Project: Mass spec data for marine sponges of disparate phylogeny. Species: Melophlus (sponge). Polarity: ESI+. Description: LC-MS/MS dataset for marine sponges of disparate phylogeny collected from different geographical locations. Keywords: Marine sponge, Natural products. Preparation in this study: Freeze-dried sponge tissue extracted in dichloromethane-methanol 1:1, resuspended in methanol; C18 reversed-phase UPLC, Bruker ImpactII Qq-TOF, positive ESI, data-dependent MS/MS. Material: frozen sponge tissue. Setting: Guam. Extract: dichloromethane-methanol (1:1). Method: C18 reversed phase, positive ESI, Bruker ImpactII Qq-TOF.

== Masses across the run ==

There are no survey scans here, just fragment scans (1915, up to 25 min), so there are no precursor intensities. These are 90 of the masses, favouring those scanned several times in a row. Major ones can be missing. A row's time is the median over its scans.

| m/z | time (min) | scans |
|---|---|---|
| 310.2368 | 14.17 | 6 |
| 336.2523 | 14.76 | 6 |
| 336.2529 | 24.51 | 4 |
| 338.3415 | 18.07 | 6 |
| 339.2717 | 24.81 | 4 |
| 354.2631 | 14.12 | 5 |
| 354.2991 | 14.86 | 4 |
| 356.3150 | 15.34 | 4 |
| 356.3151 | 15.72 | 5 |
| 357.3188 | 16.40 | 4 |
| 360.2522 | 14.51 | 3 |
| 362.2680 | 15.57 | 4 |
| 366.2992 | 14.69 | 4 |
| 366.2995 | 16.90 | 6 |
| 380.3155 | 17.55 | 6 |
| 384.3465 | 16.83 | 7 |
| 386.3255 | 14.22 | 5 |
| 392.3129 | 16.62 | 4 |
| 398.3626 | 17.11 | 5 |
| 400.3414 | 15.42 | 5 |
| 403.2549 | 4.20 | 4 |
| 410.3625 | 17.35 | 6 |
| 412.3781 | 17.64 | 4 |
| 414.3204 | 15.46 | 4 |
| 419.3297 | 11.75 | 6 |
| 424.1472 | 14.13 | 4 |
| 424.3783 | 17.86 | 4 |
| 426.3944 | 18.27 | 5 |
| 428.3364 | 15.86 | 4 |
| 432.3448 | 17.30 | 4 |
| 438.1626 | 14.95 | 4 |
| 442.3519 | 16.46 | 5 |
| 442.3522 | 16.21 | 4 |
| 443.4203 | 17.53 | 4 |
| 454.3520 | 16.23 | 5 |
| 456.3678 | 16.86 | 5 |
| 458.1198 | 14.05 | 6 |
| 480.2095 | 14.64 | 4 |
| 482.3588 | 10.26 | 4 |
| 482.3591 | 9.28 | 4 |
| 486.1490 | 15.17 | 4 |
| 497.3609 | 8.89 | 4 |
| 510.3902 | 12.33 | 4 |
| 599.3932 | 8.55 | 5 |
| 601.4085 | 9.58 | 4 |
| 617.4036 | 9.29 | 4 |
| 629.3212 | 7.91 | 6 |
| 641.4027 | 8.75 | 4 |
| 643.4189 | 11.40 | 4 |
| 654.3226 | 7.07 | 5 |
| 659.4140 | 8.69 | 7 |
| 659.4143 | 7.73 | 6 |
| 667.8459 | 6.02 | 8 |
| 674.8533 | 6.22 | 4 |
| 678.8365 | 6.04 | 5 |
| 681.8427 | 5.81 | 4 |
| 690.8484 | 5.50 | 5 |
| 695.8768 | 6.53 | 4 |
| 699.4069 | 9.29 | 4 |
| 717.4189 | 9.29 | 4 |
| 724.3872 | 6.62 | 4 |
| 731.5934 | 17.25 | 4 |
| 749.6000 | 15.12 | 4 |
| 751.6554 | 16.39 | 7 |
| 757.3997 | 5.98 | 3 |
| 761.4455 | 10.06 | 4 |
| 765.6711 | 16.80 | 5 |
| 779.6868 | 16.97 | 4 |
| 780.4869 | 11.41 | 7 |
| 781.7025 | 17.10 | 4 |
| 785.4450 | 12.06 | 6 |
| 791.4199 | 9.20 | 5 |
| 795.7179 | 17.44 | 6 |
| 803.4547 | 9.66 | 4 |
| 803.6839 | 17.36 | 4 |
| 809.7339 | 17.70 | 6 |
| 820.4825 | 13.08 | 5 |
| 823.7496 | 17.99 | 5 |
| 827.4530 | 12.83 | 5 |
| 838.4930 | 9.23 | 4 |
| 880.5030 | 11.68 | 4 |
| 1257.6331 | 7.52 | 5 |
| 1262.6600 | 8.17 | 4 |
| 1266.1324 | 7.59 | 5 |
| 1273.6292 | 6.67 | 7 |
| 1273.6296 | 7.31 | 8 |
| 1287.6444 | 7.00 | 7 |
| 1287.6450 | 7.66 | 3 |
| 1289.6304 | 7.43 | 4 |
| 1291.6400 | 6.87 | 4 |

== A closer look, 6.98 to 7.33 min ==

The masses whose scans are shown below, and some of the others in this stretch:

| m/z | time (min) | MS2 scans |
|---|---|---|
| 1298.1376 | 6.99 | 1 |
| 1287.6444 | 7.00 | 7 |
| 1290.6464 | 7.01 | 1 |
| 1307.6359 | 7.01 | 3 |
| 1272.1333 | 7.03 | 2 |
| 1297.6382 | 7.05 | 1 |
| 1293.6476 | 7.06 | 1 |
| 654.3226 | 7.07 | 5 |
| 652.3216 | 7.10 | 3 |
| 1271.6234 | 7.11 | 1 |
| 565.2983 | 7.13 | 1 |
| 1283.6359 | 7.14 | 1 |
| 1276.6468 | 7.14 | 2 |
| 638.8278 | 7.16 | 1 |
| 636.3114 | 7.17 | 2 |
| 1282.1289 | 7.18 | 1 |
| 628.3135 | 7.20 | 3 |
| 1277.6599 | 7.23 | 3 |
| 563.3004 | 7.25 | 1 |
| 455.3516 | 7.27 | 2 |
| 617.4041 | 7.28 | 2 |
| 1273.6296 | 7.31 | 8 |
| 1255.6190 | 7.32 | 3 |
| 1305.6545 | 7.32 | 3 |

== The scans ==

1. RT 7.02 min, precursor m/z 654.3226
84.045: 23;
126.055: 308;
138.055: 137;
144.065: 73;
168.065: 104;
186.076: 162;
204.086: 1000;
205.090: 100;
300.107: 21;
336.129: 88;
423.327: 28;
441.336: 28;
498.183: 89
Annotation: By mass alone: 144.065 C6H10NO3+, 138.055 C7H8NO2+, 126.055 C6H8NO2+. No confident formula. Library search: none.

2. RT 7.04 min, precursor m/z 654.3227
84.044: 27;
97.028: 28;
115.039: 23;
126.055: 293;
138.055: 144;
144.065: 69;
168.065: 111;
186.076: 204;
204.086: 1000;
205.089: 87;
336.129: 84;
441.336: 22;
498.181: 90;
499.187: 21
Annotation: By mass alone: 168.065 C8H10NO3+, 144.065 C6H10NO3+. No confident formula. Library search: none.

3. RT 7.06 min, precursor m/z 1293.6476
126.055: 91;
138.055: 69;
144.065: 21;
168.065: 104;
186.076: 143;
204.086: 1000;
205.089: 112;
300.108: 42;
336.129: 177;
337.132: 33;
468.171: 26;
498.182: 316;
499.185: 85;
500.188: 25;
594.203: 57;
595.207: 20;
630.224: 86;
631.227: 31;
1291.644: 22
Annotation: The ion is C61H99N2O27+. The selected precursor is its M+2 isotope peak.

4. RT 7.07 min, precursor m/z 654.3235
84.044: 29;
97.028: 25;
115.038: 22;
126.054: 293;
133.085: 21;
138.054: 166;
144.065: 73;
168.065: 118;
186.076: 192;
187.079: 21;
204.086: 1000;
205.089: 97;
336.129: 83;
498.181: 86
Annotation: By mass alone: 168.065 C8H10NO3+, 144.065 C6H10NO3+. No confident formula. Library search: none.

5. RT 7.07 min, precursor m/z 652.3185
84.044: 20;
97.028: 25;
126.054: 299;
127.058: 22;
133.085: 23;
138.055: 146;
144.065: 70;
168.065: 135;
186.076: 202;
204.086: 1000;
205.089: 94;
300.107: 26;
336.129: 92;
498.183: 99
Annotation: By mass alone: 144.065 C6H10NO3+, 138.055 C7H8NO2+. No confident formula. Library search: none.

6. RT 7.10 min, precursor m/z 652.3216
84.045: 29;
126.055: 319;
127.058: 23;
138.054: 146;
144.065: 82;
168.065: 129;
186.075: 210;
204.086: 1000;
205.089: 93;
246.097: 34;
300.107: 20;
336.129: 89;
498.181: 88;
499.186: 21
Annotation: By mass alone: 168.065 C8H10NO3+, 144.065 C6H10NO3+. No confident formula. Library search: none.

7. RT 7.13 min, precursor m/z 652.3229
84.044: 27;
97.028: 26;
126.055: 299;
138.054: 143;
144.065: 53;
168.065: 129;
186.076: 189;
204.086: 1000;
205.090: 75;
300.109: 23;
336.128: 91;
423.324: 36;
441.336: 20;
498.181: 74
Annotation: By mass alone: 168.065 C8H10NO3+, 144.065 C6H10NO3+. No confident formula. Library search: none.

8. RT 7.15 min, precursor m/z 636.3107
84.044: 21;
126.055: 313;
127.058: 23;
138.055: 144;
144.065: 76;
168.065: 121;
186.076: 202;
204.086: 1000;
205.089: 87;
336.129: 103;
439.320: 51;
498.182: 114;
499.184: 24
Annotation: Tentative composition C31H46N3O11+.
Annotated peaks: 498.182 = C22H30N2O11+• | 439.320 = C29H43O3+ | 336.129 = C13H22NO9+ | 204.086 = C8H14NO5+ | 186.076 = C8H12NO4+ | 168.065 = C8H10NO3+ | 144.065 = C6H10NO3+ | 138.055 = C7H8NO2+ | 126.055 = C6H8NO2+

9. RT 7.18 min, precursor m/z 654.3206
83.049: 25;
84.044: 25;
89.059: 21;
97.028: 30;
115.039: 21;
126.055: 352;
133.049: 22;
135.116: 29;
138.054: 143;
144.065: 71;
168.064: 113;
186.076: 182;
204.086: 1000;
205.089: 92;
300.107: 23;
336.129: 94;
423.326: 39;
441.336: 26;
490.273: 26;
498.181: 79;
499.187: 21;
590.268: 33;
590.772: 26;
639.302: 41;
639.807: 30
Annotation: By mass alone: 144.065 C6H10NO3+, 126.055 C6H8NO2+. No confident formula. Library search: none.

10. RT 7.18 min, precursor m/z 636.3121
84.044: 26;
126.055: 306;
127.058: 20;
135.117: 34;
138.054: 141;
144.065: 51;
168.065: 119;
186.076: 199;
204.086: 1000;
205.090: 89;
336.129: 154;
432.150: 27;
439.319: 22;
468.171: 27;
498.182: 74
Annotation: Tentative composition C31H46N3O11+.
Annotated peaks: 336.129 = C13H22NO9+ | 204.086 = C8H14NO5+ | 186.076 = C8H12NO4+ | 168.065 = C8H10NO3+ | 144.065 = C6H10NO3+ | 138.054 = C7H8NO2+ | 126.055 = C6H8NO2+

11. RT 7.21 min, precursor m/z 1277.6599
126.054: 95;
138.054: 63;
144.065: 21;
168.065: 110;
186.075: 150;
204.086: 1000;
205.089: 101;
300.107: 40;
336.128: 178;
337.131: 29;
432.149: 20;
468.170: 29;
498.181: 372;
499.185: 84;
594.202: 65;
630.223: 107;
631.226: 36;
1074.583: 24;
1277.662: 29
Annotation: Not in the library, but it fragments like Sarasinoside B1 (CC(=O)NC1C(OC2COC(OC3CCC4(C)C5=C(CCC4C3(C)C)C3CCC(C(C)CC(=O)C=C(C)C)C3(C)CC5)C(OC3OC(COC4OCC(O)C(O)C4OC4OC(CO)C(O)C(O)C4O)C(O)C(O)C3NC(C)=O)C2O)OC(CO)C(O)C1O) offset by +18.0106 = +H2O. Ion formula C61H101N2O26+. Most simply water added: a hydrated form, or a less dehydrated ion of the same compound, position undetermined.
Annotated peaks: 1277.662 = C61H101N2O26+ precursor | 1074.583 = C53H88NO21+ | 498.181 = C19H32NO14+ | 468.170 = C18H30NO13+ | 432.149 = C18H26NO11+ | 336.128 = C13H22NO9+ | 300.107 = C13H18NO7+ | 204.086 = C8H14NO5+ | 186.075 = C8H12NO4+ | 168.065 = C8H10NO3+ | 144.065 = C6H10NO3+ | 138.054 = C7H8NO2+ | 126.054 = C6H8NO2+

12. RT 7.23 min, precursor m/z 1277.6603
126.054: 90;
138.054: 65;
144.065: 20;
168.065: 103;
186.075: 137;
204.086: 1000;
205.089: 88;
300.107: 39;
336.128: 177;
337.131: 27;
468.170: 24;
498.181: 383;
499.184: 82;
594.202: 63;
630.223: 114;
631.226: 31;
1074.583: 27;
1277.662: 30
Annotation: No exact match. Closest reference: Sarasinoside B1, CC(=O)NC1C(OC2COC(OC3CCC4(C)C5=C(CCC4C3(C)C)C3CCC(C(C)CC(=O)C=C(C)C)C3(C)CC5)C(OC3OC(COC4OCC(O)C(O)C4OC4OC(CO)C(O)C(O)C4O)C(O)C(O)C3NC(C)=O)C2O)OC(CO)C(O)C1O ([M+H]+ 1259.6531), shifted by +18.0106 (+H2O). Ion formula C61H101N2O26+. Most simply water added: a hydrated form, or a less dehydrated ion of the same compound, position undetermined.
Annotated peaks: 1277.662 = C61H101N2O26+ precursor | 1074.583 = C53H88NO21+ | 498.181 = C19H32NO14+ | 468.170 = C18H30NO13+ | 336.128 = C13H22NO9+ | 300.107 = C13H18NO7+ | 204.086 = C8H14NO5+ | 186.075 = C8H12NO4+ | 168.065 = C8H10NO3+ | 144.065 = C6H10NO3+ | 138.054 = C7H8NO2+ | 126.054 = C6H8NO2+

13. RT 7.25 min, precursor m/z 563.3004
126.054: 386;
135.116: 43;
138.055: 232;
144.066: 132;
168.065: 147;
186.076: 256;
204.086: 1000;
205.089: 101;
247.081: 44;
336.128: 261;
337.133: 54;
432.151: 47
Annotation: By mass alone: 144.066 C6H10NO3+, 138.055 C7H8NO2+. No confident formula. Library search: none.

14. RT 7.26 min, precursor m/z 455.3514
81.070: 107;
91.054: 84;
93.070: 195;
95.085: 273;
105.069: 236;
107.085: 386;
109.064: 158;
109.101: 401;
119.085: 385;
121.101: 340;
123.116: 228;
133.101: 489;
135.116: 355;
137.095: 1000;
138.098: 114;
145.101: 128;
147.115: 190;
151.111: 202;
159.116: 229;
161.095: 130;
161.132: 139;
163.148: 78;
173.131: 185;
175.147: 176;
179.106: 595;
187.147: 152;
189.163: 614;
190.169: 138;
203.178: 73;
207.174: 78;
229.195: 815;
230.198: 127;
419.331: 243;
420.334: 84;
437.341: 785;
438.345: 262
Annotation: The ion is C30H47O3+. Class: Prenol lipids.
Annotated peaks: 437.341 = C30H45O2+ loss of H2O | 419.331 = C30H43O+ loss of 2 H2O | 229.195 = C17H25+ | 207.174 = C14H23O+ | 203.178 = C15H23+ | 189.163 = C14H21+ | 187.147 = C14H19+ | 179.106 = C11H15O2+ | 175.147 = C13H19+ | 173.131 = C13H17+ | 163.148 = C12H19+ | 161.132 = C12H17+ | 161.095 = C11H13O+ | 159.116 = C12H15+ | 151.111 = C10H15O+ | 147.115 = C11H15+ | 145.101 = C11H13+ | 137.095 = C9H13O+ | 135.116 = C10H15+ | 133.101 = C10H13+ | 123.116 = C9H15+ | 121.101 = C9H13+ | 119.085 = C9H11+ | 109.101 = C8H13+ | 109.064 = C7H9O+ | 107.085 = C8H11+ | 105.069 = C8H9+ | 95.085 = C7H11+ | 93.070 = C7H9+ | 91.054 = C7H7+ | 81.070 = C6H9+

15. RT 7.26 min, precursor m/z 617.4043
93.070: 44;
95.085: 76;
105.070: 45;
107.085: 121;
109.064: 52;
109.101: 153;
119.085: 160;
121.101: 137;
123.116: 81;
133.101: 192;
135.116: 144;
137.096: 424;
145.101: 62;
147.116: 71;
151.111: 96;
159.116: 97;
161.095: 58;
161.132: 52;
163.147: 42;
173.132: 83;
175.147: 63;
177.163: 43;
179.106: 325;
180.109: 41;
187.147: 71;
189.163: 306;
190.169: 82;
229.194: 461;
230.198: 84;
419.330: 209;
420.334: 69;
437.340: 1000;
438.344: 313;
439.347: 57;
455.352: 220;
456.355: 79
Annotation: Tentative composition C36H57O8+.
Annotated peaks: 455.352 = C30H47O3+ | 437.340 = C30H45O2+ | 419.330 = C30H43O+ | 229.194 = C17H25+ | 189.163 = C14H21+ | 187.147 = C14H19+ | 179.106 = C11H15O2+ | 177.163 = C13H21+ | 175.147 = C13H19+ | 173.132 = C13H17+ | 163.147 = C12H19+ | 161.132 = C12H17+ | 161.095 = C11H13O+ | 159.116 = C12H15+ | 151.111 = C10H15O+ | 147.116 = C11H15+ | 145.101 = C11H13+ | 137.096 = C9H13O+ | 135.116 = C10H15+ | 133.101 = C10H13+ | 123.116 = C9H15+ | 121.101 = C9H13+ | 119.085 = C9H11+ | 109.101 = C8H13+ | 109.064 = C7H9O+ | 107.085 = C8H11+ | 105.070 = C8H9+ | 95.085 = C7H11+ | 93.070 = C7H9+

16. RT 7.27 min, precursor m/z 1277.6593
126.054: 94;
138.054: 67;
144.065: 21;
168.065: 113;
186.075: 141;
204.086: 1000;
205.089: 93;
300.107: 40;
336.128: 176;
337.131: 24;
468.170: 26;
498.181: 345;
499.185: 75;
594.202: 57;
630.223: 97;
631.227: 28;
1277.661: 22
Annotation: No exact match. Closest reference: Sarasinoside M2, CC(=O)NC1C(OC2COC(OC3CCC4(C)C5=CCC6(C)C(=C(CCC4C3(C)C)O5)CCC6C(C)CC(=O)C=C(C)C)C(OC3OC(COC4OCC(O)C(O)C4OC4OC(CO)C(O)C(O)C4O)C(O)C(O)C3NC(C)=O)C2O)OC(CO)C(O)C1O ([M+H]+ 1273.6324), shifted by +4.0313 (+H4). Ion C61H101N2O26+, neutral C61H100N2O26. Likely change: four more hydrogens.
Annotated peaks: 1277.661 = C61H101N2O26+ precursor | 498.181 = C19H32NO14+ | 468.170 = C18H30NO13+ | 336.128 = C13H22NO9+ | 300.107 = C13H18NO7+ | 204.086 = C8H14NO5+ | 186.075 = C8H12NO4+ | 168.065 = C8H10NO3+ | 144.065 = C6H10NO3+ | 138.054 = C7H8NO2+ | 126.054 = C6H8NO2+

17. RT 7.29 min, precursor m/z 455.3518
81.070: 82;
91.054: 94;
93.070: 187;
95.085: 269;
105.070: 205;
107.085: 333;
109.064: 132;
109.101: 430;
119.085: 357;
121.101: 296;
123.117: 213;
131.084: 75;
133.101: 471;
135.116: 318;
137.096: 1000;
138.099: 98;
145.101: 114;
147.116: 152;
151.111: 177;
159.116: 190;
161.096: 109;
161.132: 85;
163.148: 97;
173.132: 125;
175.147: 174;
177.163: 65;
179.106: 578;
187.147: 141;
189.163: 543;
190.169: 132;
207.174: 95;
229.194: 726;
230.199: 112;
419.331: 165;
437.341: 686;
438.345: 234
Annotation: The ion is C30H47O3+. Class: Prenol lipids.
Annotated peaks: 437.341 = C30H45O2+ loss of H2O | 419.331 = C30H43O+ loss of 2 H2O | 229.194 = C17H25+ | 207.174 = C14H23O+ | 189.163 = C14H21+ | 187.147 = C14H19+ | 179.106 = C11H15O2+ | 177.163 = C13H21+ | 175.147 = C13H19+ | 173.132 = C13H17+ | 163.148 = C12H19+ | 161.132 = C12H17+ | 161.096 = C11H13O+ | 159.116 = C12H15+ | 151.111 = C10H15O+ | 147.116 = C11H15+ | 145.101 = C11H13+ | 137.096 = C9H13O+ | 135.116 = C10H15+ | 133.101 = C10H13+ | 131.084 = C10H11+ | 123.117 = C9H15+ | 121.101 = C9H13+ | 119.085 = C9H11+ | 109.101 = C8H13+ | 109.064 = C7H9O+ | 107.085 = C8H11+ | 105.070 = C8H9+ | 95.085 = C7H11+ | 93.070 = C7H9+ | 91.054 = C7H7+ | 81.070 = C6H9+

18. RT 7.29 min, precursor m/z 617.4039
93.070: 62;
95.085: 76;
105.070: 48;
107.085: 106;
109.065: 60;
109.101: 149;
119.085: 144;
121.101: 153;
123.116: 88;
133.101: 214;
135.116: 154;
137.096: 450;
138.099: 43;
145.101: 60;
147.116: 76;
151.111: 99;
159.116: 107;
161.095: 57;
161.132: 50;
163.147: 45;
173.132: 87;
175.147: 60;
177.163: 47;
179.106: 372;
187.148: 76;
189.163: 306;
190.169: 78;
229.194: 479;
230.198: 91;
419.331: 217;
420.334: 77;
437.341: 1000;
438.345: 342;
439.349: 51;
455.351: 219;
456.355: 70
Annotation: Tentative composition C36H57O8+.
Annotated peaks: 455.351 = C30H47O3+ | 437.341 = C30H45O2+ | 419.331 = C30H43O+ | 229.194 = C17H25+ | 189.163 = C14H21+ | 187.148 = C14H19+ | 179.106 = C11H15O2+ | 177.163 = C13H21+ | 175.147 = C13H19+ | 173.132 = C13H17+ | 163.147 = C12H19+ | 161.132 = C12H17+ | 161.095 = C11H13O+ | 159.116 = C12H15+ | 151.111 = C10H15O+ | 147.116 = C11H15+ | 145.101 = C11H13+ | 137.096 = C9H13O+ | 135.116 = C10H15+ | 133.101 = C10H13+ | 123.116 = C9H15+ | 121.101 = C9H13+ | 119.085 = C9H11+ | 109.101 = C8H13+ | 109.065 = C7H9O+ | 107.085 = C8H11+ | 105.070 = C8H9+ | 95.085 = C7H11+ | 93.070 = C7H9+

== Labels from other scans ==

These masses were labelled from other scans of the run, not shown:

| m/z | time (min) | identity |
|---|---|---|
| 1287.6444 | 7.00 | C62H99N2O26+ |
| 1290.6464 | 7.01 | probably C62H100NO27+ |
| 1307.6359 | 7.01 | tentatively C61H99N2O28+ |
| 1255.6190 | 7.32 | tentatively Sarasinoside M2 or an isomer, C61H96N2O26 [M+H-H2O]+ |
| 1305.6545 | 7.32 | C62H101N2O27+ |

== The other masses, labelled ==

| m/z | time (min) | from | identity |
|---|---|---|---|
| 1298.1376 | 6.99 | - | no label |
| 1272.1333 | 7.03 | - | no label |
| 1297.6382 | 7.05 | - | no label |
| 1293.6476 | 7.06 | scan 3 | perhaps an isotope peak of C61H99N2O27+ |
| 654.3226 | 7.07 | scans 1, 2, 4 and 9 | no label |
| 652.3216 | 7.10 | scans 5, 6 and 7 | no label |
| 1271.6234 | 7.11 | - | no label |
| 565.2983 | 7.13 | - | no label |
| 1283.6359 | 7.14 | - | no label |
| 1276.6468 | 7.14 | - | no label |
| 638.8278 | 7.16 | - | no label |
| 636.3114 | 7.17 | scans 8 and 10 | tentatively C31H46N3O11+ |
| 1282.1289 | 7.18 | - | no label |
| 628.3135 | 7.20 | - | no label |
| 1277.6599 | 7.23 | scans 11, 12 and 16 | probably C61H100N2O26 [M+H]+ |
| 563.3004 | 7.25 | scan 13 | no label |
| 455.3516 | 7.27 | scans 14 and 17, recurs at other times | C30H47O3+ (perhaps background, or a peak's tail) |
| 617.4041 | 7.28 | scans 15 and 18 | tentatively C36H57O8+ |
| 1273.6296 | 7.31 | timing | probably [M+H]+ of the molecule that gives 1255.6190 (tentatively Sarasinoside M2 or an isomer) |

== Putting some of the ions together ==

- At 7.32 min, 2 masses probably come from one molecule, tentatively Sarasinoside M2 or an isomer (C61H96N2O26): 1255.6190 [M+H-H2O]+ and 1273.6296 [M+H]+.